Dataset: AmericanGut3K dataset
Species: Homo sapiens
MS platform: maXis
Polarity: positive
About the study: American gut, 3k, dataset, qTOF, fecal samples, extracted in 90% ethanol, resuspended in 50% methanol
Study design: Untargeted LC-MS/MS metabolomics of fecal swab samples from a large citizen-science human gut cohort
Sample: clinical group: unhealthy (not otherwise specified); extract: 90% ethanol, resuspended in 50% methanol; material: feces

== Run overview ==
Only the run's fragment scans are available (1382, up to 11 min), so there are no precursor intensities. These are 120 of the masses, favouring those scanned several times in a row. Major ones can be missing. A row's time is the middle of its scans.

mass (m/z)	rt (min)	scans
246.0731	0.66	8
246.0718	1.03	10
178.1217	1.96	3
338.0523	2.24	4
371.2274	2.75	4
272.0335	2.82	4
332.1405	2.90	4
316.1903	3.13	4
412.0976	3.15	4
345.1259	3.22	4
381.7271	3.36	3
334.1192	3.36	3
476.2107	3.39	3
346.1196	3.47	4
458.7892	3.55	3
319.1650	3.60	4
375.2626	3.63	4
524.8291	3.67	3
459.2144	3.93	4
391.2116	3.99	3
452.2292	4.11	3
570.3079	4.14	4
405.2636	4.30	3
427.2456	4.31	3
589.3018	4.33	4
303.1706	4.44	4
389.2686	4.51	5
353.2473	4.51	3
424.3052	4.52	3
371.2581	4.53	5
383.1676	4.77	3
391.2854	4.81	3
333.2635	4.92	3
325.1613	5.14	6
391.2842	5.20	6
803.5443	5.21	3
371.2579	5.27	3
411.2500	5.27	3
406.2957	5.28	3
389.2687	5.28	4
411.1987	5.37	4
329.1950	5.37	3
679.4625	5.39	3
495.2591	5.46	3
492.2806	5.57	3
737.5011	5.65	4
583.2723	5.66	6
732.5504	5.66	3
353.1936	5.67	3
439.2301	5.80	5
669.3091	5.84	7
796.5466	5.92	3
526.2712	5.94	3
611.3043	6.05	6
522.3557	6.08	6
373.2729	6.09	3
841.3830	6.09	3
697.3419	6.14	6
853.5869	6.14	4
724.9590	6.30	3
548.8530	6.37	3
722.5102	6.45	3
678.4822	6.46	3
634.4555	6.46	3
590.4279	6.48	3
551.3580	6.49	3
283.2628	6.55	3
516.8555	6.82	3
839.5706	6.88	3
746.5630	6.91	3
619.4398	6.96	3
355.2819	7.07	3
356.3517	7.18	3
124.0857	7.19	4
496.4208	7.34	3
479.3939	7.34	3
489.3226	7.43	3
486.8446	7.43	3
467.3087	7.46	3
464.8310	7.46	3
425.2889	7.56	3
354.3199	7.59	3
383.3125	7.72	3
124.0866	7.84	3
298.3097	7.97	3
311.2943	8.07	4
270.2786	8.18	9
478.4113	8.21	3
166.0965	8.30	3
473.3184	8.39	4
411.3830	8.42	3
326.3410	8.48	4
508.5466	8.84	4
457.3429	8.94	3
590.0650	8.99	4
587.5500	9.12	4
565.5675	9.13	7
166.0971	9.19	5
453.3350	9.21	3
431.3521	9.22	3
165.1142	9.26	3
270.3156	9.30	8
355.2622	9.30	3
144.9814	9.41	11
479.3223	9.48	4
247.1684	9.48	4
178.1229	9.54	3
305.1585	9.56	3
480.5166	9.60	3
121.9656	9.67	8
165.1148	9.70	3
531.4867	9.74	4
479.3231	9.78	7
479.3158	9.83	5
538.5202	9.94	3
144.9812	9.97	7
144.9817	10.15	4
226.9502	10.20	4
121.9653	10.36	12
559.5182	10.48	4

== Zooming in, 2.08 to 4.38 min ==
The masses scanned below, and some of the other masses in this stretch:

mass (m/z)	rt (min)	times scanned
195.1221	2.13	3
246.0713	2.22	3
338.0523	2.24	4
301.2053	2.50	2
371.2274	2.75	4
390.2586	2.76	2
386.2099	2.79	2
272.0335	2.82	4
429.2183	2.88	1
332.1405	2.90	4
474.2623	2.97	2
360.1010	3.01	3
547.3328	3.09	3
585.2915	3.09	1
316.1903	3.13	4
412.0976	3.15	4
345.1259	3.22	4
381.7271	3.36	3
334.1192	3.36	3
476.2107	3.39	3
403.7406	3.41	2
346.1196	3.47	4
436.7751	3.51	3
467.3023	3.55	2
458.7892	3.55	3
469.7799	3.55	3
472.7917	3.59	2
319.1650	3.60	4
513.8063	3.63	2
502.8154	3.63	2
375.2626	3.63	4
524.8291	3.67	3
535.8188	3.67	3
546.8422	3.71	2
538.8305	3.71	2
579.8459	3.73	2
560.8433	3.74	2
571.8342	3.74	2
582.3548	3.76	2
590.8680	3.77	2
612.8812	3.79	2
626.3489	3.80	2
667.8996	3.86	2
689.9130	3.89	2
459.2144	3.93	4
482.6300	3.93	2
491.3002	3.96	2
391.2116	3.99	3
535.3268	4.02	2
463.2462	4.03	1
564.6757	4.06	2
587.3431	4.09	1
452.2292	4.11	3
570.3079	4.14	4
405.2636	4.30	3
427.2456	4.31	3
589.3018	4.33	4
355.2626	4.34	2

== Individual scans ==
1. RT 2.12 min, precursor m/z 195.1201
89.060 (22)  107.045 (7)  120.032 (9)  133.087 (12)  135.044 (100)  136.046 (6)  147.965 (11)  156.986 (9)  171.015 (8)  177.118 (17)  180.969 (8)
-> No confident match or formula.

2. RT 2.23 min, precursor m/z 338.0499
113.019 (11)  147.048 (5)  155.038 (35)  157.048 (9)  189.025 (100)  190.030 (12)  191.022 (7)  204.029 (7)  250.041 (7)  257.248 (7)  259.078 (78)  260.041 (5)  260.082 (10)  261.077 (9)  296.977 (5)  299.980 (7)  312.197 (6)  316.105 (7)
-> [M+H]+ of C8H15N7O2S3: famotidine, NC(N)=Nc1nc(CSCCC(N)=NS(N)(=O)=O)cs1. Likely class: Azoles.
Chance of each structure for C8H15N7O2S3 [M+H]+:
famotidine, NC(N)=Nc1nc(CSCCC(N)=NS(N)(=O)=O)cs1, p=91%
not listed, p=9%
Peak assignments:
m/z 155.038 C5H7N4S+ (piece *Cc1csc(N=C(N)N)n1)
m/z 189.025 C5H9N4S2+ (piece *SCc1csc(N=C(N)N)n1)
m/z 250.041 C6H12N5O2S2+ (loss of C2H4N2S)
m/z 259.078 C8H15N6S2+ (piece *N=C(N)CCSCc1csc(N=C(N)N)n1)

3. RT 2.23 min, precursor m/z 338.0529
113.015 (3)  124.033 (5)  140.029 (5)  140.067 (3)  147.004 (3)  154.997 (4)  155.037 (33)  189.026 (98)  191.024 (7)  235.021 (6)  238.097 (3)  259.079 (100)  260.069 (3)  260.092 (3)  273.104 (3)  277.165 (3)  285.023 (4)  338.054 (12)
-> [M+H]+ of C8H15N7O2S3: famotidine, NC(N)=Nc1nc(CSCCC(N)=NS(N)(=O)=O)cs1.
Chance of each structure for C8H15N7O2S3 [M+H]+:
famotidine, NC(N)=Nc1nc(CSCCC(N)=NS(N)(=O)=O)cs1, p=92%
not listed, p=8%
Peak assignments:
m/z 189.026 C5H9N4S2+ (piece *SCc1csc(N=C(N)N)n1)
m/z 259.079 C8H15N6S2+ (piece *N=C(N)CCSCc1csc(N=C(N)N)n1)
m/z 338.054 C8H16N7O2S3+ (precursor)

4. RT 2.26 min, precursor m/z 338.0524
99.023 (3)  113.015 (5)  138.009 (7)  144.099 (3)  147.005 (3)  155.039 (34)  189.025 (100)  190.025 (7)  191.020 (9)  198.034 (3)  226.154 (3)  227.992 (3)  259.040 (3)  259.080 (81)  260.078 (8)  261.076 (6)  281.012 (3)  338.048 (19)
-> [M+H]+ of C8H15N7O2S3: famotidine, NC(N)=Nc1nc(CSCCC(N)=NS(N)(=O)=O)cs1.
Chance of each structure for C8H15N7O2S3 [M+H]+:
famotidine, NC(N)=Nc1nc(CSCCC(N)=NS(N)(=O)=O)cs1, p=93%
not listed, p=7%
Peak assignments:
m/z 155.039 C5H7N4S+ (piece *Cc1csc(N=C(N)N)n1)
m/z 189.025 C5H9N4S2+ (piece *SCc1csc(N=C(N)N)n1)
m/z 259.080 C8H15N6S2+ (piece *N=C(N)CCSCc1csc(N=C(N)N)n1)
m/z 338.048 C8H16N7O2S3+ (precursor)

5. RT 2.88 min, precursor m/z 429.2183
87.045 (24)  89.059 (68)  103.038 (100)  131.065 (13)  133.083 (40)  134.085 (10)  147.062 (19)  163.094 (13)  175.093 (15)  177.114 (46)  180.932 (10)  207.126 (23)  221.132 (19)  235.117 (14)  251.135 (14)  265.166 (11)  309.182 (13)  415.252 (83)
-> Fragments with one fitting formula: 103.038 C4H7O3+, 89.059 C4H9O2+. Often a marker: 89.059 (polyethylene glycol unit); isomers are possible.

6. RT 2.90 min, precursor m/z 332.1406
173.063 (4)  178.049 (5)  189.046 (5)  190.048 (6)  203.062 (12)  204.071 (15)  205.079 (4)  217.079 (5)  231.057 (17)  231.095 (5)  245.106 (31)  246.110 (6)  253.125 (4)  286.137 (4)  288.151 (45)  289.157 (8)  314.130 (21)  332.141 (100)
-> Likely formula C17H18FN3O3 ([M+H]+, ion C17H19FN3O3+). Likely class: Quinolines and derivatives.
Peak assignments:
m/z 178.049 C9H8NO3+
m/z 189.046 C10H6FN2O+
m/z 190.048 C10H8NO3+
m/z 203.062 C11H8FN2O+
m/z 231.057 C12H8FN2O2+
m/z 288.151 C16H19FN3O+ (loss of CO2)
m/z 314.130 C17H17FN3O2+ (loss of H2O)
m/z 332.141 C17H19FN3O3+ (precursor)

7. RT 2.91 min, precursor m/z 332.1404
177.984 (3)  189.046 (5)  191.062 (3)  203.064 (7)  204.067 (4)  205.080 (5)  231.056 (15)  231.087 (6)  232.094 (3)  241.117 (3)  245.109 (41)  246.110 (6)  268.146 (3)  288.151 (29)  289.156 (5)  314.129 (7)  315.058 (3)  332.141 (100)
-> Likely formula C17H18FN3O3 ([M+H]+, ion C17H19FN3O3+).
Peak assignments:
m/z 189.046 C10H6FN2O+
m/z 191.062 C10H8FN2O+
m/z 231.056 C12H8FN2O2+
m/z 231.087 C13H13NO3+•
m/z 245.109 C14H14FN2O+ (loss of C3H5NO2)
m/z 288.151 C16H19FN3O+ (loss of CO2)
m/z 314.129 C17H17FN3O2+ (loss of H2O)
m/z 332.141 C17H19FN3O3+ (precursor)

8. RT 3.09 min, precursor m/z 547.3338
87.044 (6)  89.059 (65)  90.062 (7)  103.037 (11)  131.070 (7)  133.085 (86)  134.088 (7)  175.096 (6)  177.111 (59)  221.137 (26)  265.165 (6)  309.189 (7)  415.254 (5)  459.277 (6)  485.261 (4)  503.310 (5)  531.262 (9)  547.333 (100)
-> The ion is C24H51O13+.
Peak assignments:
m/z 87.044 C4H7O2+
m/z 89.059 C4H9O2+
m/z 131.070 C6H11O3+
m/z 133.085 C6H13O3+
m/z 175.096 C8H15O4+
m/z 177.111 C8H17O4+
m/z 221.137 C10H21O5+
m/z 265.165 C12H25O6+
m/z 309.189 C14H29O7+
m/z 415.254 C18H39O10+
m/z 459.277 C20H43O11+ (loss of C4H8O2)
m/z 485.261 C21H41O12+
m/z 547.333 C24H51O13+ (precursor)

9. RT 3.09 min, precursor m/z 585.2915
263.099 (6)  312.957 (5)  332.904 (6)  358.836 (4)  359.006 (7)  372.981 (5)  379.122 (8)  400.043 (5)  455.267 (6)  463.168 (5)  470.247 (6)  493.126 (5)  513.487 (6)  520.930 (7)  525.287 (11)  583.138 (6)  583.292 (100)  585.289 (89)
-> Ion formula probably C24H50KO13+. This scan alone may not settle the call.

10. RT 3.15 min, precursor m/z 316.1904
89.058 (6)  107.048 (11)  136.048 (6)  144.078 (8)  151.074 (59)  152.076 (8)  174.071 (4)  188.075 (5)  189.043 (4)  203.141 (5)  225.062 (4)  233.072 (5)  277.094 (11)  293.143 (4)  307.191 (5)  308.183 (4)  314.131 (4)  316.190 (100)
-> Ion formula probably C19H26NO3+.
Peak assignments:
m/z 107.048 C7H7O+
m/z 151.074 C9H11O2+
m/z 316.190 C19H26NO3+ (precursor)

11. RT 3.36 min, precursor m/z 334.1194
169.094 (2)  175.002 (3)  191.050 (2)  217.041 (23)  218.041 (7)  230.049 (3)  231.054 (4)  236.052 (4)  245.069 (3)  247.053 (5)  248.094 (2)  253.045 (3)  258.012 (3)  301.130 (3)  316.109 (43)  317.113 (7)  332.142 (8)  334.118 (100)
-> Likely formula C16H16FN3O4 ([M+H]+, ion C16H17FN3O4+).
Chance of each structure for C16H16FN3O4 [M+H]+:
O=CNCCNc1cc2c(cc1F)c(=O)c(C(=O)O)cn2C1CC1 (in silico), p=17%
CC1COc2c(N3CC(N)C3)c(F)cc3c(=O)c(C(=O)O)cn1c23, p=8%
not listed, p=75%
Peak assignments:
m/z 217.041 C11H6FN2O2+
m/z 245.069 C16H9N2O+
m/z 316.109 C16H15FN3O3+ (loss of H2O)
m/z 334.118 C16H17FN3O4+ (precursor)

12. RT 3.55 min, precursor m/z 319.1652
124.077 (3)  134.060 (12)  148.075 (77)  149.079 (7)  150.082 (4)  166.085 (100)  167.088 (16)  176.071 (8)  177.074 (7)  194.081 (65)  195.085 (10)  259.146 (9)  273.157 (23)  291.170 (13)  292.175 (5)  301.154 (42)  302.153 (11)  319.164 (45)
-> Likely formula C17H22N2O4 ([M+H]+, ion C17H23N2O4+).
Peak assignments:
m/z 134.060 C8H8NO+
m/z 148.075 C9H10NO+
m/z 166.085 C9H12NO2+
m/z 194.081 C10H12NO3+
m/z 291.170 C16H23N2O3+ (loss of CO)
m/z 301.154 C17H21N2O3+ (loss of H2O)
m/z 319.164 C17H23N2O4+ (precursor)

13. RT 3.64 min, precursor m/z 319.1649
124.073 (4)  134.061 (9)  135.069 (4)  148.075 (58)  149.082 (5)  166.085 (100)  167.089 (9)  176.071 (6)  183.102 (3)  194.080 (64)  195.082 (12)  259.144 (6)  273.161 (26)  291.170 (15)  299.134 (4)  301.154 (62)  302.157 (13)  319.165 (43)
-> Likely formula C17H22N2O4 ([M+H]+, ion C17H23N2O4+).
Peak assignments:
m/z 134.061 C8H8NO+
m/z 148.075 C9H10NO+
m/z 166.085 C9H12NO2+
m/z 176.071 C10H10NO2+
m/z 194.080 C10H12NO3+
m/z 259.144 C15H19N2O2+ (loss of C2H4O2)
m/z 291.170 C16H23N2O3+ (loss of CO)
m/z 301.154 C17H21N2O3+ (loss of H2O)
m/z 319.165 C17H23N2O4+ (precursor)

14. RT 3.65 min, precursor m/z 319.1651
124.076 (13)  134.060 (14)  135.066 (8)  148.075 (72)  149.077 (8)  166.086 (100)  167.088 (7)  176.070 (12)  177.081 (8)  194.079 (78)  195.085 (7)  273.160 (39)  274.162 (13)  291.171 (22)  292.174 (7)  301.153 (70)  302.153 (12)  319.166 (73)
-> Likely formula C17H22N2O4 ([M+H]+, ion C17H23N2O4+).
Peak assignments:
m/z 124.076 C7H10NO+
m/z 134.060 C8H8NO+
m/z 135.066 C5H11O4+
m/z 148.075 C9H10NO+
m/z 166.086 C9H12NO2+
m/z 176.070 C10H10NO2+
m/z 273.160 C16H21N2O2+ (loss of CH2O2)
m/z 291.171 C16H23N2O3+ (loss of CO)
m/z 301.153 C17H21N2O3+ (loss of H2O)
m/z 319.166 C17H23N2O4+ (precursor)

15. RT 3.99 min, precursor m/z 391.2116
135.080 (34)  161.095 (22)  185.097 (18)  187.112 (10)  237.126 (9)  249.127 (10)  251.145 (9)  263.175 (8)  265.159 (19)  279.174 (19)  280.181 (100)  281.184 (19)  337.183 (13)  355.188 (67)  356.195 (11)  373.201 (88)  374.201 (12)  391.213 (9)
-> Likely formula C22H30O6 ([M+H]+, ion C22H31O6+).
Chance of each structure for C22H30O6 [M+H]+:
CC1CC2C(C(O)CC3(C)C2CCC3(O)C(=O)C(O)O)C2(C)C=CC(=O)C=C12, p=20%
CC1(O)CC2C(C(O)CC3(C)C2CCC3(O)C(=O)CO)C2(C)C=CC(=O)C=C12, p=9%
CC1CC2C(C(O)CC3(C)C2CC(O)C3(O)C(=O)CO)C2(C)C=CC(=O)C=C12, p=6%
not listed, p=65%
Peak assignments:
m/z 135.080 C9H11O+
m/z 161.095 C11H13O+
m/z 185.097 C13H13O+
m/z 187.112 C13H15O+
m/z 265.159 C19H21O+
m/z 279.174 C20H23O+
m/z 280.181 C20H24O+•
m/z 355.188 C22H27O4+ (loss of 2 H2O)
m/z 356.195 C22H28O4+•
m/z 373.201 C22H29O5+ (loss of H2O)
m/z 391.213 C22H31O6+ (precursor)

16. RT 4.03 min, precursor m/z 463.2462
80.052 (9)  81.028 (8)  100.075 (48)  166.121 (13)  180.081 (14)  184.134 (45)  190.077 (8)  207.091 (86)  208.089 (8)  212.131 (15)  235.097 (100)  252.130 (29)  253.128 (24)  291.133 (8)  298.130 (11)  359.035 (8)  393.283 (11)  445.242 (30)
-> Likely formula C25H30N6O3 ([M+H]+, ion C25H31N6O3+).
Peak assignments:
m/z 100.075 C5H10NO+
m/z 166.121 C8H14N4+•
m/z 180.081 C13H10N+
m/z 184.134 C10H18NO2+
m/z 207.091 C14H11N2+
m/z 212.131 C14H16N2+•
m/z 235.097 C14H11N4+
m/z 253.128 C11H17N4O3+
m/z 291.133 C16H15N6+
m/z 298.130 C15H16N5O2+

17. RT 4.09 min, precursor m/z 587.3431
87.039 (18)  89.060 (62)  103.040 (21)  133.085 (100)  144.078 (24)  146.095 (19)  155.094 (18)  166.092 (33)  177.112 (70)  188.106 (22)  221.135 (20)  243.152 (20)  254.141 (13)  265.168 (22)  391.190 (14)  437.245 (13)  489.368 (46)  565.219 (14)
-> Fragments with one fitting formula: 146.095 C10H12N+, 103.040 C4H7O3+, 89.060 C4H9O2+. Often a marker: 89.060 (polyethylene glycol unit); isomers are possible.

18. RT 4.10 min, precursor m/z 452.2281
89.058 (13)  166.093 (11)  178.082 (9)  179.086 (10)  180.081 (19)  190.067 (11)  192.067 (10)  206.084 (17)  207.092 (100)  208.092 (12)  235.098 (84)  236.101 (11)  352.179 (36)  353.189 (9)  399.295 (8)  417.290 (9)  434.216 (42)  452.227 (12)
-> Likely Valeryl-4-hydroxyvalsartan, CC(O)CCC(=O)N(Cc1ccc(-c2ccccc2-c2nn[nH]n2)cc1)C(C(=O)O)C(C)C (C24H29N5O4, [M+H]+).
Chance of each structure for C24H29N5O4 [M+H]+:
Valeryl-4-hydroxyvalsartan, CC(O)CCC(=O)N(Cc1ccc(-c2ccccc2-c2nn[nH]n2)cc1)C(C(=O)O)C(C)C, p=86%
not listed, p=14%
Peak assignments:
m/z 178.082 C5H12N3O4+
m/z 179.086 C14H11+
m/z 180.081 C13H10N+
m/z 192.067 C13H8N2+•
m/z 206.084 C14H10N2+•
m/z 207.092 C14H11N2+
m/z 235.098 C14H11N4+ (piece *Cc1ccc(-c2ccccc2-c2nn[nH]n2)cc1)
m/z 352.179 C21H24N2O3+•
m/z 434.216 C24H28N5O3+ (loss of H2O)
m/z 452.227 C24H30N5O4+ (precursor)

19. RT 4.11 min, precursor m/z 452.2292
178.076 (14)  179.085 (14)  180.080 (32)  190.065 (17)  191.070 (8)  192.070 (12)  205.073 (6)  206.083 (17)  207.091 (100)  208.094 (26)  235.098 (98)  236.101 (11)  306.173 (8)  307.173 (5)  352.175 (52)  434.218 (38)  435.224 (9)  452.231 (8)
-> Formula C24H29N5O4, ion [M+H]+. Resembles Valeryl-4-hydroxyvalsartan (CC(O)CCC(=O)N(Cc1ccc(-c2ccccc2-c2nn[nH]n2)cc1)C(C(=O)O)C(C)C) but not peak for peak; possibly an isomer.
Peak assignments:
m/z 178.076 C14H10+•
m/z 179.085 C14H11+
m/z 180.080 C13H10N+
m/z 190.065 C14H8N+
m/z 206.083 C14H10N2+•
m/z 207.091 C14H11N2+
m/z 235.098 C14H11N4+
m/z 352.175 C19H22N5O2+
m/z 434.218 C24H28N5O3+ (loss of H2O)
m/z 452.231 C24H30N5O4+ (precursor)

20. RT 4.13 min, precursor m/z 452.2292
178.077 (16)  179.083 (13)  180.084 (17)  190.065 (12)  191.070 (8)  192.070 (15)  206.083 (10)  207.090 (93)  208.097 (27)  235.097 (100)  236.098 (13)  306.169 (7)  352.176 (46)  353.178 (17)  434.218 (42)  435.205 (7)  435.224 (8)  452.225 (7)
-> C24H29N5O4, [M+H]+: Valeryl-4-hydroxyvalsartan or an isomer (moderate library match). CC(O)CCC(=O)N(Cc1ccc(-c2ccccc2-c2nn[nH]n2)cc1)C(C(=O)O)C(C)C.
Peak assignments:
m/z 178.077 C14H10+•
m/z 190.065 C14H8N+
m/z 206.083 C14H10N2+•
m/z 207.090 C14H11N2+
m/z 306.169 C17H24NO4+
m/z 352.176 C19H22N5O2+
m/z 434.218 C24H28N5O3+ (loss of H2O)
m/z 452.225 C24H30N5O4+ (precursor)

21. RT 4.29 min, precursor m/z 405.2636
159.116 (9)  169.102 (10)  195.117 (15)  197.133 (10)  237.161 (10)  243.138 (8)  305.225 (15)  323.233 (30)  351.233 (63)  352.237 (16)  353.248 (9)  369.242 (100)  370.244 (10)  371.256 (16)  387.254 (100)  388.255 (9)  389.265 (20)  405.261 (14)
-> Formula C24H36O5, ion [M+H]+. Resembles 3a-7,12-diketo-cholanic-acid (CC(CCC(=O)O)C1CCC2C3C(=O)CC4CC(O)CCC4(C)C3CC(=O)C12C) but not peak for peak; possibly an isomer.
Peak assignments:
m/z 195.117 C15H15+
m/z 197.133 C15H17+
m/z 243.138 C16H19O2+
m/z 305.225 C23H29+
m/z 351.233 C24H31O2+ (loss of 3 H2O)
m/z 369.242 C24H33O3+ (loss of 2 H2O)
m/z 387.254 C24H35O4+ (loss of H2O)
m/z 405.261 C24H37O5+ (precursor)

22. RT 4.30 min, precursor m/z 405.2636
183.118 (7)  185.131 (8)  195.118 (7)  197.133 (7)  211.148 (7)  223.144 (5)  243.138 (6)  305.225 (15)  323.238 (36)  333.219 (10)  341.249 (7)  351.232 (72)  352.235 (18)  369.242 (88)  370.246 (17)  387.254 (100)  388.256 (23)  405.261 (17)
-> Formula C24H36O5, ion [M+H]+. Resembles 3a-7,12-diketo-cholanic-acid (CC(CCC(=O)O)C1CCC2C3C(=O)CC4CC(O)CCC4(C)C3CC(=O)C12C) but not peak for peak; possibly an isomer.
Peak assignments:
m/z 185.131 C14H17+
m/z 197.133 C15H17+
m/z 211.148 C16H19+
m/z 243.138 C16H19O2+
m/z 305.225 C23H29+
m/z 323.238 C23H31O+
m/z 333.219 C24H29O+
m/z 351.232 C24H31O2+ (loss of 3 H2O)
m/z 369.242 C24H33O3+ (loss of 2 H2O)
m/z 387.254 C24H35O4+ (loss of H2O)
m/z 405.261 C24H37O5+ (precursor)

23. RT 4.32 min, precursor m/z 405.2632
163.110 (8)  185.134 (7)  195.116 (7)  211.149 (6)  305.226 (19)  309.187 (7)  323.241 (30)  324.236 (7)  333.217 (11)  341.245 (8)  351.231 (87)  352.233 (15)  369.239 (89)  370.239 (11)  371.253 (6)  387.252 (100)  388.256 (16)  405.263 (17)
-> Level 3: C24H36O5 | [M+H]+ | 3a-7,12-diketo-cholanic-acid or isomer | CC(CCC(=O)O)C1CCC2C3C(=O)CC4CC(O)CCC4(C)C3CC(=O)C12C.
Peak assignments:
m/z 195.116 C15H15+
m/z 211.149 C16H19+
m/z 305.226 C23H29+
m/z 341.245 C23H33O2+ (loss of CH2O2 + H2O)
m/z 351.231 C24H31O2+ (loss of 3 H2O)
m/z 369.239 C24H33O3+ (loss of 2 H2O)
m/z 387.252 C24H35O4+ (loss of H2O)
m/z 405.263 C24H37O5+ (precursor)

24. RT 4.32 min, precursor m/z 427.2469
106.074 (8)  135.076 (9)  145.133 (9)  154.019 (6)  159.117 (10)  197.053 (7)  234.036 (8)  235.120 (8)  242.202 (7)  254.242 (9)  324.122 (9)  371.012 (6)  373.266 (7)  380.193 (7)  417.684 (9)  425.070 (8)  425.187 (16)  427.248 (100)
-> Elutes with scan 21, and the two masses fit one molecule, C24H36O5, as [M+H]+ there and [M+Na]+ here. Without that clue: The ion is C26H35O5+. This scan alone may not settle the call.

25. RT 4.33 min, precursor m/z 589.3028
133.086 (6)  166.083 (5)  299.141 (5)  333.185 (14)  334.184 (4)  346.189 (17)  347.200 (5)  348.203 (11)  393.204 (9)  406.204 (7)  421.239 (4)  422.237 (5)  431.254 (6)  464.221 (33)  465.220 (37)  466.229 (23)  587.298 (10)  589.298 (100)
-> Ion formula probably C33H41N4O6+. Likely class: Tetrapyrroles and derivatives. This scan alone may not settle the call.
Peak assignments:
m/z 333.185 C23H25O2+
m/z 346.189 C22H24N3O+
m/z 347.200 C24H27O2+
m/z 348.203 C19H28N2O4+•
m/z 406.204 C28H26N2O+•
m/z 421.239 C28H29N4+
m/z 422.237 C29H30N2O+•
m/z 464.221 C31H30NO3+
m/z 589.298 C33H41N4O6+ (precursor)

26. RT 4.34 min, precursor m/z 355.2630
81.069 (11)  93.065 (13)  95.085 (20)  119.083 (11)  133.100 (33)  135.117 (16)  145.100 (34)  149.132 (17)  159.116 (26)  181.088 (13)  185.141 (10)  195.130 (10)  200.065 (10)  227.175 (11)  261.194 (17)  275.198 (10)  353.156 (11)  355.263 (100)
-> The ion is C24H35O2+.

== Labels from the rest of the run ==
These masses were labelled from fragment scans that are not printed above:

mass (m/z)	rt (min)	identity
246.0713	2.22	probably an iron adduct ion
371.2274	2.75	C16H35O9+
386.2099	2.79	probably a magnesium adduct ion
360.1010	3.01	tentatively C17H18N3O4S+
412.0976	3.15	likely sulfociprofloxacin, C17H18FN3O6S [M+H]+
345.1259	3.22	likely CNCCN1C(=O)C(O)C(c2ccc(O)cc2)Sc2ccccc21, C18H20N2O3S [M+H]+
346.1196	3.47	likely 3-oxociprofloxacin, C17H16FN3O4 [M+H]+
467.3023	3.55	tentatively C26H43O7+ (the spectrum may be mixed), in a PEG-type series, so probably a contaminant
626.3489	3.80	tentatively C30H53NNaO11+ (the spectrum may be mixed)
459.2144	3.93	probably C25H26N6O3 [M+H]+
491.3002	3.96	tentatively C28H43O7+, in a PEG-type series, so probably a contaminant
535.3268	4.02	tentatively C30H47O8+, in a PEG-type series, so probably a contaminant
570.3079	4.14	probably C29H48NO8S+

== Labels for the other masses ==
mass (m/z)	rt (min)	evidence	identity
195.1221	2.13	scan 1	not assigned
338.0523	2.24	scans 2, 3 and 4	famotidine, C8H15N7O2S3 [M+H]+
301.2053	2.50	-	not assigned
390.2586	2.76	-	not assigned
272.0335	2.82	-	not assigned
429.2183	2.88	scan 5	not assigned
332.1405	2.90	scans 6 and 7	probably C17H18FN3O3 [M+H]+
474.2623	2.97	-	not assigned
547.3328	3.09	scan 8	C24H51O13+
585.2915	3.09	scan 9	tentatively C24H50KO13+
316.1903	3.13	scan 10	tentatively C19H26NO3+
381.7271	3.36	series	likely an ethoxylated polymer, in a series 44.026 Da apart in neutral mass
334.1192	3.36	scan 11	probably C16H16FN3O4 [M+H]+
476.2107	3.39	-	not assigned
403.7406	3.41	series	likely an ethoxylated polymer, in a series 44.026 Da apart in neutral mass
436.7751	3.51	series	likely an ethoxylated polymer, in a series 44.026 Da apart in neutral mass
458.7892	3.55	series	likely an ethoxylated polymer, in a series 44.026 Da apart in neutral mass
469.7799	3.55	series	likely an ethoxylated polymer, in a series 44.026 Da apart in neutral mass
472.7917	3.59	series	likely an ethoxylated polymer, in a series 44.026 Da apart in neutral mass
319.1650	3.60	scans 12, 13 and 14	probably C17H22N2O4 [M+H]+
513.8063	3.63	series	likely an ethoxylated polymer, in a series 44.026 Da apart in neutral mass
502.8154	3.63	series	likely an ethoxylated polymer, in a series 44.026 Da apart in neutral mass
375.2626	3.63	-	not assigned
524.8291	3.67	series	likely an ethoxylated polymer, in a series 44.026 Da apart in neutral mass
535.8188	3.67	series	likely an ethoxylated polymer, in a series 44.026 Da apart in neutral mass
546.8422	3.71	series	likely an ethoxylated polymer, in a series 44.026 Da apart in neutral mass
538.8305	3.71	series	likely an ethoxylated polymer, in a series 44.026 Da apart in neutral mass
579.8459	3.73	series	likely an ethoxylated polymer, in a series 44.026 Da apart in neutral mass
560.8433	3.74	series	likely an ethoxylated polymer, in a series 44.026 Da apart in neutral mass
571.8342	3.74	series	likely an ethoxylated polymer, in a series 44.026 Da apart in neutral mass
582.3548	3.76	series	likely an ethoxylated polymer, in a series 44.026 Da apart in neutral mass
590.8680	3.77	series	likely an ethoxylated polymer, in a series 44.026 Da apart in neutral mass
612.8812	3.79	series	likely an ethoxylated polymer, in a series 44.026 Da apart in neutral mass
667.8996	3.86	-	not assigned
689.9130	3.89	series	likely an ethoxylated polymer, in a series 44.026 Da apart in neutral mass
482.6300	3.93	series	likely an ethoxylated polymer, in a series 44.026 Da apart in neutral mass
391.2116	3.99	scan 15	probably C22H30O6 [M+H]+
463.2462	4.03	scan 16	probably C25H30N6O3 [M+H]+
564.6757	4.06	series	likely an ethoxylated polymer, in a series 44.026 Da apart in neutral mass
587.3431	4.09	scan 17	not assigned
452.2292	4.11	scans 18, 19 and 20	likely Valeryl-4-hydroxyvalsartan, C24H29N5O4 [M+H]+
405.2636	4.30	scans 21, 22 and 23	tentatively 3a-7,12-diketo-cholanic-acid or an isomer, C24H36O5 [M+H]+
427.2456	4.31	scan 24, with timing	probably C26H35O5+, though it may just be [M+Na]+ of the molecule that gives 405.2636 (tentatively 3a-7,12-diketo-cholanic-acid or an isomer)
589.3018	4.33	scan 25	tentatively C33H41N4O6+
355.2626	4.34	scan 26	probably C24H35O2+